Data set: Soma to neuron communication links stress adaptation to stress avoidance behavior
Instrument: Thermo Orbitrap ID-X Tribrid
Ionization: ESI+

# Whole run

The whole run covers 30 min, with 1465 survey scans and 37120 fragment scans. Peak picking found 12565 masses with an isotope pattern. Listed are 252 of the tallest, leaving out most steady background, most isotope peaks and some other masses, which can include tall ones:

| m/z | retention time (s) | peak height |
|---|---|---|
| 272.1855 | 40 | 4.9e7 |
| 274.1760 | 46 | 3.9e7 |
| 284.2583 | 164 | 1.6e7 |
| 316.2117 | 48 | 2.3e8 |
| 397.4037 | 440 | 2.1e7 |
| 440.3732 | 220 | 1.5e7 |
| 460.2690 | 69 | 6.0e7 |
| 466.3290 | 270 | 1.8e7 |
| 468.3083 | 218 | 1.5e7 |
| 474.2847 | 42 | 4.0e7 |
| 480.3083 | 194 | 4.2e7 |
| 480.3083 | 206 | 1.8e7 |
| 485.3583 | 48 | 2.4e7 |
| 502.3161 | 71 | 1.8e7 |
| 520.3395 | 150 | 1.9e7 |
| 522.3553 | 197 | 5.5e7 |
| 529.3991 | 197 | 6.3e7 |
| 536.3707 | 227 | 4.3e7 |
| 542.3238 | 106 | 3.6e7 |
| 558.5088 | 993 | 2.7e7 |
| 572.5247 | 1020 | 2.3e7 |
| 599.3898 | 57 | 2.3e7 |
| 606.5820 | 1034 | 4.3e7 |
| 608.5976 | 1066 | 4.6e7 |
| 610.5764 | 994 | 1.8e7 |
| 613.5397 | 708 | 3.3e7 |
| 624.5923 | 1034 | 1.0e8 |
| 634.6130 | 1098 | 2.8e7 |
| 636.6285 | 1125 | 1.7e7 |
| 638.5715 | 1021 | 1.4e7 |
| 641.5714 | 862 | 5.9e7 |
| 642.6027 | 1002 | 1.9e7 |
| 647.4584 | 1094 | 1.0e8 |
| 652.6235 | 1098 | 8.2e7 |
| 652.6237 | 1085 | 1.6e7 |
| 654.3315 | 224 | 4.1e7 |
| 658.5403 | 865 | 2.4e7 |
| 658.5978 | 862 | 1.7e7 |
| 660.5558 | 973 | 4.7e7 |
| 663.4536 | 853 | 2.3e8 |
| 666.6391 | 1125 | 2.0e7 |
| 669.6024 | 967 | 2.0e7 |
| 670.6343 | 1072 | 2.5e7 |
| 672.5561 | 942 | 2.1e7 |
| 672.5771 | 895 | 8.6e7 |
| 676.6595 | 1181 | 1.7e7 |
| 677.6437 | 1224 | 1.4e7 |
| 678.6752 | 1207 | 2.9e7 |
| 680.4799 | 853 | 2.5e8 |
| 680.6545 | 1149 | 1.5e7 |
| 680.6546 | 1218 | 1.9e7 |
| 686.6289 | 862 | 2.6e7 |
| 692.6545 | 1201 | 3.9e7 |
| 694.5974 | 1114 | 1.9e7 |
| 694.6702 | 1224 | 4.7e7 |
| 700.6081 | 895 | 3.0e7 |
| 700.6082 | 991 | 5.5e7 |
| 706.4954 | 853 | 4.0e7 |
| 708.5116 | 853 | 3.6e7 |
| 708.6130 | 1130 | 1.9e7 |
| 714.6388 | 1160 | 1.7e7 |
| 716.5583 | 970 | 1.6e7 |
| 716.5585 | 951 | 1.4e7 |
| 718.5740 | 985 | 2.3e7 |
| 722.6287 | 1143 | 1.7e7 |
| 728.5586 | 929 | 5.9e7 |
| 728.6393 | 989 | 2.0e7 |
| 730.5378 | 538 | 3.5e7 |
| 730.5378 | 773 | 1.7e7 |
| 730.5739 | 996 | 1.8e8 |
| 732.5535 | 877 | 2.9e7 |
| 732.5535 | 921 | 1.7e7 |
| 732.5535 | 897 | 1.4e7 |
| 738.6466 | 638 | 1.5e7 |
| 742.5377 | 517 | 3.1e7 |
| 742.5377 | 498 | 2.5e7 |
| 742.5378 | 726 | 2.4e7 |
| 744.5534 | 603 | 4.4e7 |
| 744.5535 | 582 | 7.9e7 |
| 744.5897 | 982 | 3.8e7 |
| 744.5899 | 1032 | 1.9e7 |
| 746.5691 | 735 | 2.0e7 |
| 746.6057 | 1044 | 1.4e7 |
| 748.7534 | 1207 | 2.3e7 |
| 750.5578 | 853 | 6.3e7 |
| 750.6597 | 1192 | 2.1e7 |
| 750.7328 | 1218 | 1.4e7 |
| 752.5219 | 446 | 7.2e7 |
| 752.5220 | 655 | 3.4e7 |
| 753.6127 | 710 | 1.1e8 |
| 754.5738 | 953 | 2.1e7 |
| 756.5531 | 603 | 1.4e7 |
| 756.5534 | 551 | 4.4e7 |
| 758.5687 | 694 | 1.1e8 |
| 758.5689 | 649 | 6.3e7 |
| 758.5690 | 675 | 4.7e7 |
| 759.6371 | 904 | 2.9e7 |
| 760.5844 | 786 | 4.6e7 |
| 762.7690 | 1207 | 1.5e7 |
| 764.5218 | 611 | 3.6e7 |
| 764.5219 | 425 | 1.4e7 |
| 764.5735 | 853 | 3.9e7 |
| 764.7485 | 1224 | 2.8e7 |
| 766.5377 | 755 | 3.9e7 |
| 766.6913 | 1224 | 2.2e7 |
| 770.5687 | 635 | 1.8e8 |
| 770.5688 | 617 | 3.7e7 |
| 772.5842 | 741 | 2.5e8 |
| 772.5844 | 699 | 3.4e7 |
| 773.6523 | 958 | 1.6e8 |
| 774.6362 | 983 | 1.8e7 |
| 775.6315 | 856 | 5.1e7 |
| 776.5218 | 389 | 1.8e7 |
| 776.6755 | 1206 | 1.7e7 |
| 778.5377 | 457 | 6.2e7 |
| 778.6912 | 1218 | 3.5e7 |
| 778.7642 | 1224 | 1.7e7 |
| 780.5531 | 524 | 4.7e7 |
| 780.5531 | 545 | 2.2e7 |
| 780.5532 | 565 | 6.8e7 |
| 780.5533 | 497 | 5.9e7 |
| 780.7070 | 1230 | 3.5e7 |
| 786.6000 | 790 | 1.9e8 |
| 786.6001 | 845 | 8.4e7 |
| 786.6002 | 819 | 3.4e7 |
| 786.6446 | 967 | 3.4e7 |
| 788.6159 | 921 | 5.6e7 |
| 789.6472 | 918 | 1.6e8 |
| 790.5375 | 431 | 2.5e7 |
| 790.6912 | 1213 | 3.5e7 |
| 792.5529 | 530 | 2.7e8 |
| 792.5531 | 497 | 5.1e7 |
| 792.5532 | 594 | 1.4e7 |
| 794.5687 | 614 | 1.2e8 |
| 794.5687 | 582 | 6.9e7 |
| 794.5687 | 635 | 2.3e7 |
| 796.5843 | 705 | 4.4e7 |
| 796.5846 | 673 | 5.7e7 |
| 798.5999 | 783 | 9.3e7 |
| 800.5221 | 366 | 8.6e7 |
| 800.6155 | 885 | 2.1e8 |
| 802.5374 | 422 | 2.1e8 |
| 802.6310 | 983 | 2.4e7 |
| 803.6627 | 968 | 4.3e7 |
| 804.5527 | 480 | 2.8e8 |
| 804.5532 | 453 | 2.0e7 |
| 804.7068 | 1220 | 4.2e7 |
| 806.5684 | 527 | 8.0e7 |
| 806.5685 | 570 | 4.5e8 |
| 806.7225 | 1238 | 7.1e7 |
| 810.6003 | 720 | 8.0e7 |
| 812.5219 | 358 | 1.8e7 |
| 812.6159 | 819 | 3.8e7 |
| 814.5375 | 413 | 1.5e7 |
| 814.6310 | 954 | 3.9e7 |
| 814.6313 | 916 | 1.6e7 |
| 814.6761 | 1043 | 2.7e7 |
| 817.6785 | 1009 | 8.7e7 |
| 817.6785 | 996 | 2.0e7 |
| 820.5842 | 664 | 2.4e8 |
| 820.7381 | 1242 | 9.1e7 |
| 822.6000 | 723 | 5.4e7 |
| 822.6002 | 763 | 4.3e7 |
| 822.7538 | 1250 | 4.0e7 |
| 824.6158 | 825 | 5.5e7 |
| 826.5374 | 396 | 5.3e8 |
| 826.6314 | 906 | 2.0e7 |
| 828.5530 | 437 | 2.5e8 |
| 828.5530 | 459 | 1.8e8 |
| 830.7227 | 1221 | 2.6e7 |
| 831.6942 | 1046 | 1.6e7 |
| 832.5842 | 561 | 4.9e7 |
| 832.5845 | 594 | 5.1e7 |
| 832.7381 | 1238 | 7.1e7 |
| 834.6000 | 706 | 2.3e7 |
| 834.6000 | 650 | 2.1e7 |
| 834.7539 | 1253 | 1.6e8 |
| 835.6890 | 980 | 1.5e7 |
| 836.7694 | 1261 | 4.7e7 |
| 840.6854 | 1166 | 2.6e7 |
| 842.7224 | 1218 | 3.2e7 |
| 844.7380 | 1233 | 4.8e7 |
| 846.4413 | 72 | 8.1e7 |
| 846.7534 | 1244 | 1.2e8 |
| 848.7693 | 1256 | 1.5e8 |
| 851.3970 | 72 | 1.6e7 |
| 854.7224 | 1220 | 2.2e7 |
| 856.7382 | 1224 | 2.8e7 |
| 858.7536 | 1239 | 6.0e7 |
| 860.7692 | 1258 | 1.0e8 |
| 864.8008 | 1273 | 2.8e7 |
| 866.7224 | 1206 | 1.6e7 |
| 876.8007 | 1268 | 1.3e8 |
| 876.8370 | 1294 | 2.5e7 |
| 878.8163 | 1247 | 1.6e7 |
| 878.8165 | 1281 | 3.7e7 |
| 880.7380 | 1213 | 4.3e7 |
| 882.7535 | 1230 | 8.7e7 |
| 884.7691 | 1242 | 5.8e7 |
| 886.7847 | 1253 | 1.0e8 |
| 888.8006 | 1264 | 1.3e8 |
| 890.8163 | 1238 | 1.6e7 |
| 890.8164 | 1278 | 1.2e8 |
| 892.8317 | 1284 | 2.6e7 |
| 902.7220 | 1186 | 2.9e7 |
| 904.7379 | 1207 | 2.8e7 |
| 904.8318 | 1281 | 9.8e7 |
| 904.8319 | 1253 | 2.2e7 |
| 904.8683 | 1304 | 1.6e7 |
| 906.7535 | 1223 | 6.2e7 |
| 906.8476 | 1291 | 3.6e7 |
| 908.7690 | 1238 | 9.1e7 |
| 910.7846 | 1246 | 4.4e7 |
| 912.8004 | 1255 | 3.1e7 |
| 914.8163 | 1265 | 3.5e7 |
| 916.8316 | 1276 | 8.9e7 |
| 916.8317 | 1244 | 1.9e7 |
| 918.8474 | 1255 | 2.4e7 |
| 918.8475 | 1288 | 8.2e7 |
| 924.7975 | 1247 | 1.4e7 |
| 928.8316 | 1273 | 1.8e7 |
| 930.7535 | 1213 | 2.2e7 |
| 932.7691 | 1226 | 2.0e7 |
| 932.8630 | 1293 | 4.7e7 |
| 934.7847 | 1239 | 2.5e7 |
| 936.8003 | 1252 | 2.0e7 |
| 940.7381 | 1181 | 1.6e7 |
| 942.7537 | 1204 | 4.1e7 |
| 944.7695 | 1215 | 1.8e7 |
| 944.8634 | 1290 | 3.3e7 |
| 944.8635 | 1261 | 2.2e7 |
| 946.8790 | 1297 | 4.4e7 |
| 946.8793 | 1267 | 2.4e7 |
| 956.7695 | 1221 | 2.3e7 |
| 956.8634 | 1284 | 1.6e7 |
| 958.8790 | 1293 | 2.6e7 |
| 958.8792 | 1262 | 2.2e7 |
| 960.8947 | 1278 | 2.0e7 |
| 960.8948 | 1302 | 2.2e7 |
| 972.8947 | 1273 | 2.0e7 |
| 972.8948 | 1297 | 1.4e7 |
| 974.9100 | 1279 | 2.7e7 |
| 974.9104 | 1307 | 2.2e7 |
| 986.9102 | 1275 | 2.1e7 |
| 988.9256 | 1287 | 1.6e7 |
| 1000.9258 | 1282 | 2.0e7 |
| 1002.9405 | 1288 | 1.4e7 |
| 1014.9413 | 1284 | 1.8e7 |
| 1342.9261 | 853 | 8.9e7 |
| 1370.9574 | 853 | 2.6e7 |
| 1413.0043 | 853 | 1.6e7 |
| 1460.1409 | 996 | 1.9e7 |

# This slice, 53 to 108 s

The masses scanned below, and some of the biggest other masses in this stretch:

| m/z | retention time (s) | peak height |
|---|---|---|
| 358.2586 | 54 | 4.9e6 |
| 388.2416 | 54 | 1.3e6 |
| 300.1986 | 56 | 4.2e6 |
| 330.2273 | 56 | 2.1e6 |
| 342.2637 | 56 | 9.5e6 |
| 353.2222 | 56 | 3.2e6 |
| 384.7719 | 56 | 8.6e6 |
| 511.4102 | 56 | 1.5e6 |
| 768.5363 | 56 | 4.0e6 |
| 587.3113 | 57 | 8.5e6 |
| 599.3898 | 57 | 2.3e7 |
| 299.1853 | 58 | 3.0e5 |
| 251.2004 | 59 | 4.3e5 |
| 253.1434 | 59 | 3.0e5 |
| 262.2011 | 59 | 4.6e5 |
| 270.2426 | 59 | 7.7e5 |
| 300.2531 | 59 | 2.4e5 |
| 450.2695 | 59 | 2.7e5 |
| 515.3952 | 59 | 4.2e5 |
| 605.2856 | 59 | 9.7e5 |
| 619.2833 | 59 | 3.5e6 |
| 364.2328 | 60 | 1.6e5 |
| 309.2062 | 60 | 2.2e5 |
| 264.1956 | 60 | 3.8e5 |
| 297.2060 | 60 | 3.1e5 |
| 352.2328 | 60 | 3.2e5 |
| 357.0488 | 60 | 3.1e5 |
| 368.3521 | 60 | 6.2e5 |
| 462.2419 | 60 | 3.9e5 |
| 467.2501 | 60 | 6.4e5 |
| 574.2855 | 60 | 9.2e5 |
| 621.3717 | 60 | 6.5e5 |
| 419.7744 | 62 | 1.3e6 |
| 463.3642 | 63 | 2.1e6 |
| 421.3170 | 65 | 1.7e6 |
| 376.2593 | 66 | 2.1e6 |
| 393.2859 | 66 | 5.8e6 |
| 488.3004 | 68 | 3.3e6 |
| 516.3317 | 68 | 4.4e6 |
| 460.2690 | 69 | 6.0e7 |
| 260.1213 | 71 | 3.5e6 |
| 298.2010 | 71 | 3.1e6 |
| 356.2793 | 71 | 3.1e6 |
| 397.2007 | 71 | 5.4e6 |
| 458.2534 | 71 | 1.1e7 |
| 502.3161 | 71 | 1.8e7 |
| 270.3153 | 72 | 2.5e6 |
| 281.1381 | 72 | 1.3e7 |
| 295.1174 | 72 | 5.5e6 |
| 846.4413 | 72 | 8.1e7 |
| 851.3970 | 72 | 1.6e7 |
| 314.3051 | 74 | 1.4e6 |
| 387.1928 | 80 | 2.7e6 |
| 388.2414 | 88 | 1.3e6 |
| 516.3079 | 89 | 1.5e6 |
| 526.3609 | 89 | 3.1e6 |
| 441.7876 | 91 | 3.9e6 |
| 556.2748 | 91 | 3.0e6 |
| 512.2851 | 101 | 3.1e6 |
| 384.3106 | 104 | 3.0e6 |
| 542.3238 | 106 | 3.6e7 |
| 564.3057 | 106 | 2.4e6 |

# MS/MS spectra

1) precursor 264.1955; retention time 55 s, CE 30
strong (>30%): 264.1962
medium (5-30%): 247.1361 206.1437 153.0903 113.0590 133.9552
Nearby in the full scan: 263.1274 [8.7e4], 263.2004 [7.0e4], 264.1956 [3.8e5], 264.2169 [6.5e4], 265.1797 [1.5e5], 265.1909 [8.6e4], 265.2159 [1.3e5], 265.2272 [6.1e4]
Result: Best ion formula, uncertain: C16H26NO2+.

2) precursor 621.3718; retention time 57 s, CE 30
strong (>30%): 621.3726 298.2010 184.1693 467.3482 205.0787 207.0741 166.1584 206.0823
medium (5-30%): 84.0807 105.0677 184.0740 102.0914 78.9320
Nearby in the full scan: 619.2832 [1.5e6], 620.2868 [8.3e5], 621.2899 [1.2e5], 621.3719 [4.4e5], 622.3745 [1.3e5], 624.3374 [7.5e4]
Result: By mass alone: 166.1584 C11H20N+, 102.0914 C5H12NO+, 84.0807 C5H10N+. Often a marker: 84.0807 (lysine or pipecolate immonium); isomers are possible. No formula scored well. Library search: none.

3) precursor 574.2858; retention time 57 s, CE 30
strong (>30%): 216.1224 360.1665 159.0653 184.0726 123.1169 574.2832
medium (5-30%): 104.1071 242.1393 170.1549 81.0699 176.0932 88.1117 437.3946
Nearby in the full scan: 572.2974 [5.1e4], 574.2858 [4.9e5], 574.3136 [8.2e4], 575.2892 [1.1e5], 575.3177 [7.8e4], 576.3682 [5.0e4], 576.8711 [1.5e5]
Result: By mass alone: 159.0653 C7H11O4+, 123.1169 C9H15+, 104.1071 C5H14NO+, 88.1117 C5H14N+, 81.0699 C6H9+. Often a marker: 104.1071 (choline); isomers are possible. No formula scored well. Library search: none.

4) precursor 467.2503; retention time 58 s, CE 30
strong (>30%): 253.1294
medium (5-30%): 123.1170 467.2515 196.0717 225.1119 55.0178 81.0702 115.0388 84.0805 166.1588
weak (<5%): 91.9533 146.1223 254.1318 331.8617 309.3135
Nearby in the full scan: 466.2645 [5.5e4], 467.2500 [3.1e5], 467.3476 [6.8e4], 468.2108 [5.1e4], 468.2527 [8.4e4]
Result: By mass alone: 166.1588 C11H20N+, 123.1170 C9H15+, 115.0388 C5H7O3+, 84.0805 C5H10N+, 55.0178 C3H3O+. Candidate ion formulas, none certain: C22H35N4O7+, score 0.22. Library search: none.

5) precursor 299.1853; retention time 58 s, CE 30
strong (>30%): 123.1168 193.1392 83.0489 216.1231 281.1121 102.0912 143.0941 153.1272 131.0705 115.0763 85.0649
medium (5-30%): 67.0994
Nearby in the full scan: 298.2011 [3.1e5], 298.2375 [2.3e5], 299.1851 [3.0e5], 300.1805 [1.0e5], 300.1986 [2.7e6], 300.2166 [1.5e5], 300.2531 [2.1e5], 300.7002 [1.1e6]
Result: Best ion formula, uncertain: C16H27O5+. Another ion of the same compound would help confirm this. Much of the strong signal is not assigned to this ion.

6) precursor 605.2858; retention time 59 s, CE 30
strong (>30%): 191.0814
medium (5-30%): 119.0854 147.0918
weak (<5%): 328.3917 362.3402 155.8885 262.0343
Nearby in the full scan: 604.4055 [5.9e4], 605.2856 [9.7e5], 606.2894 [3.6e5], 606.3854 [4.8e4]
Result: By mass alone: 147.0918 C9H11N2+, 119.0854 C9H11+. Candidate ion formulas, none certain: C34H41N2O8+, score 0.44. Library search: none.

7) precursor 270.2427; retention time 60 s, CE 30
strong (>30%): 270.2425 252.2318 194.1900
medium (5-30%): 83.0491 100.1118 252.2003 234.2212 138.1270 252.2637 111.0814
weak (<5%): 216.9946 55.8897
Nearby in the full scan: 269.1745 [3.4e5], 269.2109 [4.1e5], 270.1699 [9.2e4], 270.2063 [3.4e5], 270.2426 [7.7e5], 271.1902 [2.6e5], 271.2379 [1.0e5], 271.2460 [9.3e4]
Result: The ion is C16H32NO2+. Estimated probability 0.99.
Peak formulas, by exact mass: m/z 83.0491 C5H7O+ | m/z 100.1118 C6H14N+ | m/z 138.1270 C9H16N+ | m/z 194.1900 C13H24N+ (loss of C3H8O2) | m/z 234.2212 C16H28N+ (loss of 2 H2O) | m/z 252.2318 C16H30NO+ (loss of H2O) | m/z 270.2425 precursor

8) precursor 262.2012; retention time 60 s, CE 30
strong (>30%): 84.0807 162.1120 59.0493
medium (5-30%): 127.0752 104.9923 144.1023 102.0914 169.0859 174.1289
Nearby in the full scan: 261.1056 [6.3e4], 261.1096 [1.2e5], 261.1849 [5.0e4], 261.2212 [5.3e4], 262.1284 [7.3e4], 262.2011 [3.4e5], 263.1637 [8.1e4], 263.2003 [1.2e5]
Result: Best ion formula, uncertain: C13H28NO4+. Estimated probability 0.81.
Peak formulas, by exact mass: m/z 59.0493 C3H7O+ | m/z 84.0807 C5H10N+ | m/z 102.0914 C5H12NO+ | m/z 127.0752 C7H11O2+ | m/z 144.1023 C7H14NO2+ | m/z 162.1120 C7H16NO3+

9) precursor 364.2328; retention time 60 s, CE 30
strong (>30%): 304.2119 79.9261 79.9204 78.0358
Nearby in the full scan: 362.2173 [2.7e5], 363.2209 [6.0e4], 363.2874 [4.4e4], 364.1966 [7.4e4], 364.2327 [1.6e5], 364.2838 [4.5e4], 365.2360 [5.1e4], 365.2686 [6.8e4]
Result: Best ion formula, uncertain: C17H34NO7+. This scan alone may not settle the call. Much of the strong signal is not assigned to this ion.

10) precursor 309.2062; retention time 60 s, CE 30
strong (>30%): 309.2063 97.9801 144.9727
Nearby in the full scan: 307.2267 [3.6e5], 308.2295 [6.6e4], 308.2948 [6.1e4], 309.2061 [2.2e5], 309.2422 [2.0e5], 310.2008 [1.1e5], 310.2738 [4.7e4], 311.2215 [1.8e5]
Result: Best ion formula, uncertain: C18H29O4+. This scan alone may not settle the call.

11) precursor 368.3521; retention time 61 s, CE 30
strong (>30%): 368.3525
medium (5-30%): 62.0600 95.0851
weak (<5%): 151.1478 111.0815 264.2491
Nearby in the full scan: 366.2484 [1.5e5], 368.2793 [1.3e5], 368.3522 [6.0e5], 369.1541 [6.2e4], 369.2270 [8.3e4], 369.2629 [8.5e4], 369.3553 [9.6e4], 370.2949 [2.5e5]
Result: N-acylethanolamine; NAE 21:1; C23H45NO2; [M+H]+.
Peak formulas, by exact mass: m/z 62.0600 C2H8NO+ | m/z 95.0851 C7H11+ | m/z 151.1478 C11H19+ | m/z 368.3525 precursor

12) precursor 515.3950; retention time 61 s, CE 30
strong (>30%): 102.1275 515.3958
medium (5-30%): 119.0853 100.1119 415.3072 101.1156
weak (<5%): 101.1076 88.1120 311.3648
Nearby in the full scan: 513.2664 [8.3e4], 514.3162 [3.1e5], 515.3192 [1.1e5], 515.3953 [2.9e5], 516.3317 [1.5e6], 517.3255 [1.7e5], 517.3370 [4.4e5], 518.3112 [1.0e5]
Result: By mass alone: 119.0853 C9H11+, 102.1275 C6H16N+, 100.1119 C6H14N+. Candidate ion formulas, none certain: C30H51N4O3+, score 0.38. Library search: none.

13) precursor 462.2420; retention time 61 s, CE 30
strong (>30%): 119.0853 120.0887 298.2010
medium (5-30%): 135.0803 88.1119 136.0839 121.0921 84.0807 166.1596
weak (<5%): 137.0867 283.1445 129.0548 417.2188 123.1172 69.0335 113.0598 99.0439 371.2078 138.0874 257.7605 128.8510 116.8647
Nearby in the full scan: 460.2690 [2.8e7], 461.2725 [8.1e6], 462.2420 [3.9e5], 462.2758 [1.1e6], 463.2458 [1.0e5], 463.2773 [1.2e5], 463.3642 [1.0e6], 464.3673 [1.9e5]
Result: Candidate ion formulas, none certain: C24H36N3O4S+, score 0.52. If right, neutral C24H35N3O4S, [M+H]+. Under C24H36N3O4S+: fragments: 417.2188 C23H33N2O3S+, 298.2010 C16H28NO4+, 283.1445 C17H19N2O2+, 166.1596 C11H20N+, 135.0803 C9H11O+, 129.0548 C6H9O3+, 119.0853 C9H11+, 88.1119 C5H14N+, 84.0807 C5H10N+. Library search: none. The spectrum may be mixed.

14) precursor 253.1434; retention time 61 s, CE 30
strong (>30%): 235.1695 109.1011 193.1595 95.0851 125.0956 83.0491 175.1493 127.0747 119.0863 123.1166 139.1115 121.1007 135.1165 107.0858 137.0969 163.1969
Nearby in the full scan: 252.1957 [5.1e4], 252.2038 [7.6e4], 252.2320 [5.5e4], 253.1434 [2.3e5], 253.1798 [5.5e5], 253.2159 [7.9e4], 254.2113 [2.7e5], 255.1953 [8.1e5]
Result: Best ion formula, uncertain: C14H21O4+. Estimated probability 0.86. The spectrum may be mixed.
Peak formulas, by exact mass: m/z 83.0491 C5H7O+ | m/z 95.0851 C7H11+ | m/z 107.0858 C8H11+ | m/z 109.1011 C8H13+ | m/z 121.1007 C9H13+ | m/z 123.1166 C9H15+ | m/z 125.0956 C8H13O+ | m/z 127.0747 C7H11O2+ | m/z 135.1165 C10H15+ | m/z 139.1115 C9H15O+

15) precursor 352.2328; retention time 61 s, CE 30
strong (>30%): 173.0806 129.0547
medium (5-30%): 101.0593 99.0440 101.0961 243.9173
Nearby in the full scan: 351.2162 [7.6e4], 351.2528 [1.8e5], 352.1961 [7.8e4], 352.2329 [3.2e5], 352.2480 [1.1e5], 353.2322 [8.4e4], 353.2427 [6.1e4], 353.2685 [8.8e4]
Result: C16H34NO7+; most likely C16H30O7 as [M+NH4]+. No structure assigned. Estimated probability 0.97.
Peak formulas, by exact mass: m/z 99.0440 C5H7O2+ | m/z 101.0593 C5H9O2+ | m/z 101.0961 C6H13O+ | m/z 129.0547 C6H9O3+ | m/z 173.0806 C8H13O4+
Ranked candidates for C16H30O7 [M+NH4]+: CCCCOCCOCCOCCOC(=O)CCCC(=O)OC (in silico), p=18% | something else, p=82%

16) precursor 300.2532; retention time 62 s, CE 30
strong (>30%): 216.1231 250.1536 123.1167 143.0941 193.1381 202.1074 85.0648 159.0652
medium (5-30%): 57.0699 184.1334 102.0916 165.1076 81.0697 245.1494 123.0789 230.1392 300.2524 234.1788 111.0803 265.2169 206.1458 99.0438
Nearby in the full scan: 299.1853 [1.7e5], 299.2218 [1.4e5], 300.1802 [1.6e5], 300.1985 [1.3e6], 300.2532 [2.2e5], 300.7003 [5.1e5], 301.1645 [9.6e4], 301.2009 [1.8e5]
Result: Best ion formula, uncertain: C17H34NO3+. This scan alone may not settle the call. Much of the strong signal is not assigned to this ion. The spectrum may be mixed.

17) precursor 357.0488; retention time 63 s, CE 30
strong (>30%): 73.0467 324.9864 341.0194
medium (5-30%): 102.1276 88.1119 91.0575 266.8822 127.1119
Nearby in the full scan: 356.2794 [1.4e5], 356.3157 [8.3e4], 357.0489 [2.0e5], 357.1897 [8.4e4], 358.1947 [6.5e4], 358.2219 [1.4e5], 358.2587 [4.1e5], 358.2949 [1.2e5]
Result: By mass alone: 127.1119 C8H15O+, 102.1276 C6H16N+, 88.1119 C5H14N+. No formula scored well. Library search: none. The spectrum may be mixed.

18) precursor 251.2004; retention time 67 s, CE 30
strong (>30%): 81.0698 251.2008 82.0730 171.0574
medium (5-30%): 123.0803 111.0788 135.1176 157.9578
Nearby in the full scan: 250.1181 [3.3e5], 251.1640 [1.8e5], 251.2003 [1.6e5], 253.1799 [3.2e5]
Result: Best ion formula, uncertain: C16H27O2+. The spectrum may be mixed.

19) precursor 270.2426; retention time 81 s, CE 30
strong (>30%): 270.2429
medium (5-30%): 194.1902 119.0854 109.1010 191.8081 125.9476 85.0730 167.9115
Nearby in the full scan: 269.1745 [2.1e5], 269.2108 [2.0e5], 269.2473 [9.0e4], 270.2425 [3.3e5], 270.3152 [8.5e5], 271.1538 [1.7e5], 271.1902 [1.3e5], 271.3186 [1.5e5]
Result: The ion is C16H32NO2+. Estimated probability 0.92.
Peak formulas, by exact mass: m/z 109.1010 C8H13+ | m/z 119.0854 C9H11+ | m/z 194.1902 C13H24N+ (loss of C3H8O2) | m/z 270.2429 precursor

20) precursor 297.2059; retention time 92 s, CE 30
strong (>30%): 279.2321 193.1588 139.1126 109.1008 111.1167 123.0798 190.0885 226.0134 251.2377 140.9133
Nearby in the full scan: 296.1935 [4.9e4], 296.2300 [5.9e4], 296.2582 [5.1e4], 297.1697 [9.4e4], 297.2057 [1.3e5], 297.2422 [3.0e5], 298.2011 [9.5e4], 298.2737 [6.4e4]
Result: Best ion formula, uncertain: C17H29O4+. This scan alone may not settle the call. Much of the strong signal is not assigned to this ion. The spectrum may be mixed.

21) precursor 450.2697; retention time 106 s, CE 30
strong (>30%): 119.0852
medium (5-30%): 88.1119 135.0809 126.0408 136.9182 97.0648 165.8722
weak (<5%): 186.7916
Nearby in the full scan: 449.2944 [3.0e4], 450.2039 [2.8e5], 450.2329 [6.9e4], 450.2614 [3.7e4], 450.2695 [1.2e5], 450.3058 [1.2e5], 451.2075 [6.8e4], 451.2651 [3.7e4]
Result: By mass alone: 119.0852 C9H11+, 97.0648 C6H9O+, 88.1119 C5H14N+. No formula scored well. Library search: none. The spectrum may be mixed.

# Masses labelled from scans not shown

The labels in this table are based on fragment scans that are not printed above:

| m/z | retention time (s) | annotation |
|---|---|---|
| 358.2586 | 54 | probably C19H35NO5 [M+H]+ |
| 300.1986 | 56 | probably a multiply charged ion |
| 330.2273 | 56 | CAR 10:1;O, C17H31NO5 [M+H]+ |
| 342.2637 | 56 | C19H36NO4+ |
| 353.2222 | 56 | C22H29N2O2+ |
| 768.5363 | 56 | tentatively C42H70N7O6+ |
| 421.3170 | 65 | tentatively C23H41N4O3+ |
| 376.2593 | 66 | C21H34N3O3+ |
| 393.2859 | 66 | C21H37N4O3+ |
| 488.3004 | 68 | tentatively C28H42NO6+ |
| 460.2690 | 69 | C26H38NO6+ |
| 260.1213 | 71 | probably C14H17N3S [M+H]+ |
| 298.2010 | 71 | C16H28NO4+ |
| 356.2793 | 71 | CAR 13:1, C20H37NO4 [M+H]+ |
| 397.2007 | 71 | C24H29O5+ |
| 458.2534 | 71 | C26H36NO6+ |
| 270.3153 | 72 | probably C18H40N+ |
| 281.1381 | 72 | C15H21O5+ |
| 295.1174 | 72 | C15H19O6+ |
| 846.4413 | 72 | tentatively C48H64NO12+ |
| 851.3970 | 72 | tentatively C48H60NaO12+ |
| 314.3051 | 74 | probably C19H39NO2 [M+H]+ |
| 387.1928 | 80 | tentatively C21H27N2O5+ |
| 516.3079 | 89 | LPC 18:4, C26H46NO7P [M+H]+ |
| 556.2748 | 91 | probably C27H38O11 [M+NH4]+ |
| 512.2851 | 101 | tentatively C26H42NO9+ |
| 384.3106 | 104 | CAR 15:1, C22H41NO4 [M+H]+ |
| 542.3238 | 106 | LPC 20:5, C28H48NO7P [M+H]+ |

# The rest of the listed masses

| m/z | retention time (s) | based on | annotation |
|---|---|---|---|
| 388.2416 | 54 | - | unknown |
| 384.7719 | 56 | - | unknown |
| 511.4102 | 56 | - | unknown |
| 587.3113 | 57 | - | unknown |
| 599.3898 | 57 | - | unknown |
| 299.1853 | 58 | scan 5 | tentatively C16H27O5+ (the spectrum may be mixed) |
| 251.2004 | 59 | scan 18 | tentatively C16H27O2+ (the spectrum may be mixed) |
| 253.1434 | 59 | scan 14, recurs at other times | tentatively C14H21O4+ (the spectrum may be mixed) (perhaps background, or a peak's tail) |
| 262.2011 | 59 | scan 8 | tentatively C13H28NO4+ |
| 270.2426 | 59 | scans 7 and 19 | C16H32NO2+ |
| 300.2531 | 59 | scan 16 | tentatively C17H34NO3+ (the spectrum may be mixed) |
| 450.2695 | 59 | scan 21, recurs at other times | unknown (perhaps background, or a peak's tail) |
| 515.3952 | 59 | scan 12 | unknown |
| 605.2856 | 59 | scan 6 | unknown |
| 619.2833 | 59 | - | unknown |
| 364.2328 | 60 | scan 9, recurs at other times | tentatively C17H34NO7+ (the spectrum may be mixed) (perhaps background, or a peak's tail) |
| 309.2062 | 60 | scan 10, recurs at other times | tentatively C18H29O4+ (perhaps background, or a peak's tail) |
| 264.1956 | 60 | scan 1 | tentatively C16H26NO2+ |
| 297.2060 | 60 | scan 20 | tentatively C17H29O4+ (the spectrum may be mixed) |
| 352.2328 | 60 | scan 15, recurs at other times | probably C16H30O7 [M+NH4]+ (perhaps background, or a peak's tail) |
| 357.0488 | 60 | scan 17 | unknown |
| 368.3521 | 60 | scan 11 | NAE 21:1, C23H45NO2 [M+H]+ |
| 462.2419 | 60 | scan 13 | unknown |
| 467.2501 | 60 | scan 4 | unknown |
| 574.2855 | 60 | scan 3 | unknown |
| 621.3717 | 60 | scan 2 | unknown |
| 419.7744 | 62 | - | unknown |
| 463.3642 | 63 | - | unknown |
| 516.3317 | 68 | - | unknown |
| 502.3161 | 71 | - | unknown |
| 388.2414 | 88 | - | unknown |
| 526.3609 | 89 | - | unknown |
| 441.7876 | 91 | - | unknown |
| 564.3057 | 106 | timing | probably [M+Na]+ of the molecule that gives 542.3238 (LPC 20:5) |

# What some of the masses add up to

- At 106 s, 2 masses probably come from one molecule, LPC 20:5 (C28H48NO7P): 542.3238 [M+H]+ and 564.3057 [M+Na]+.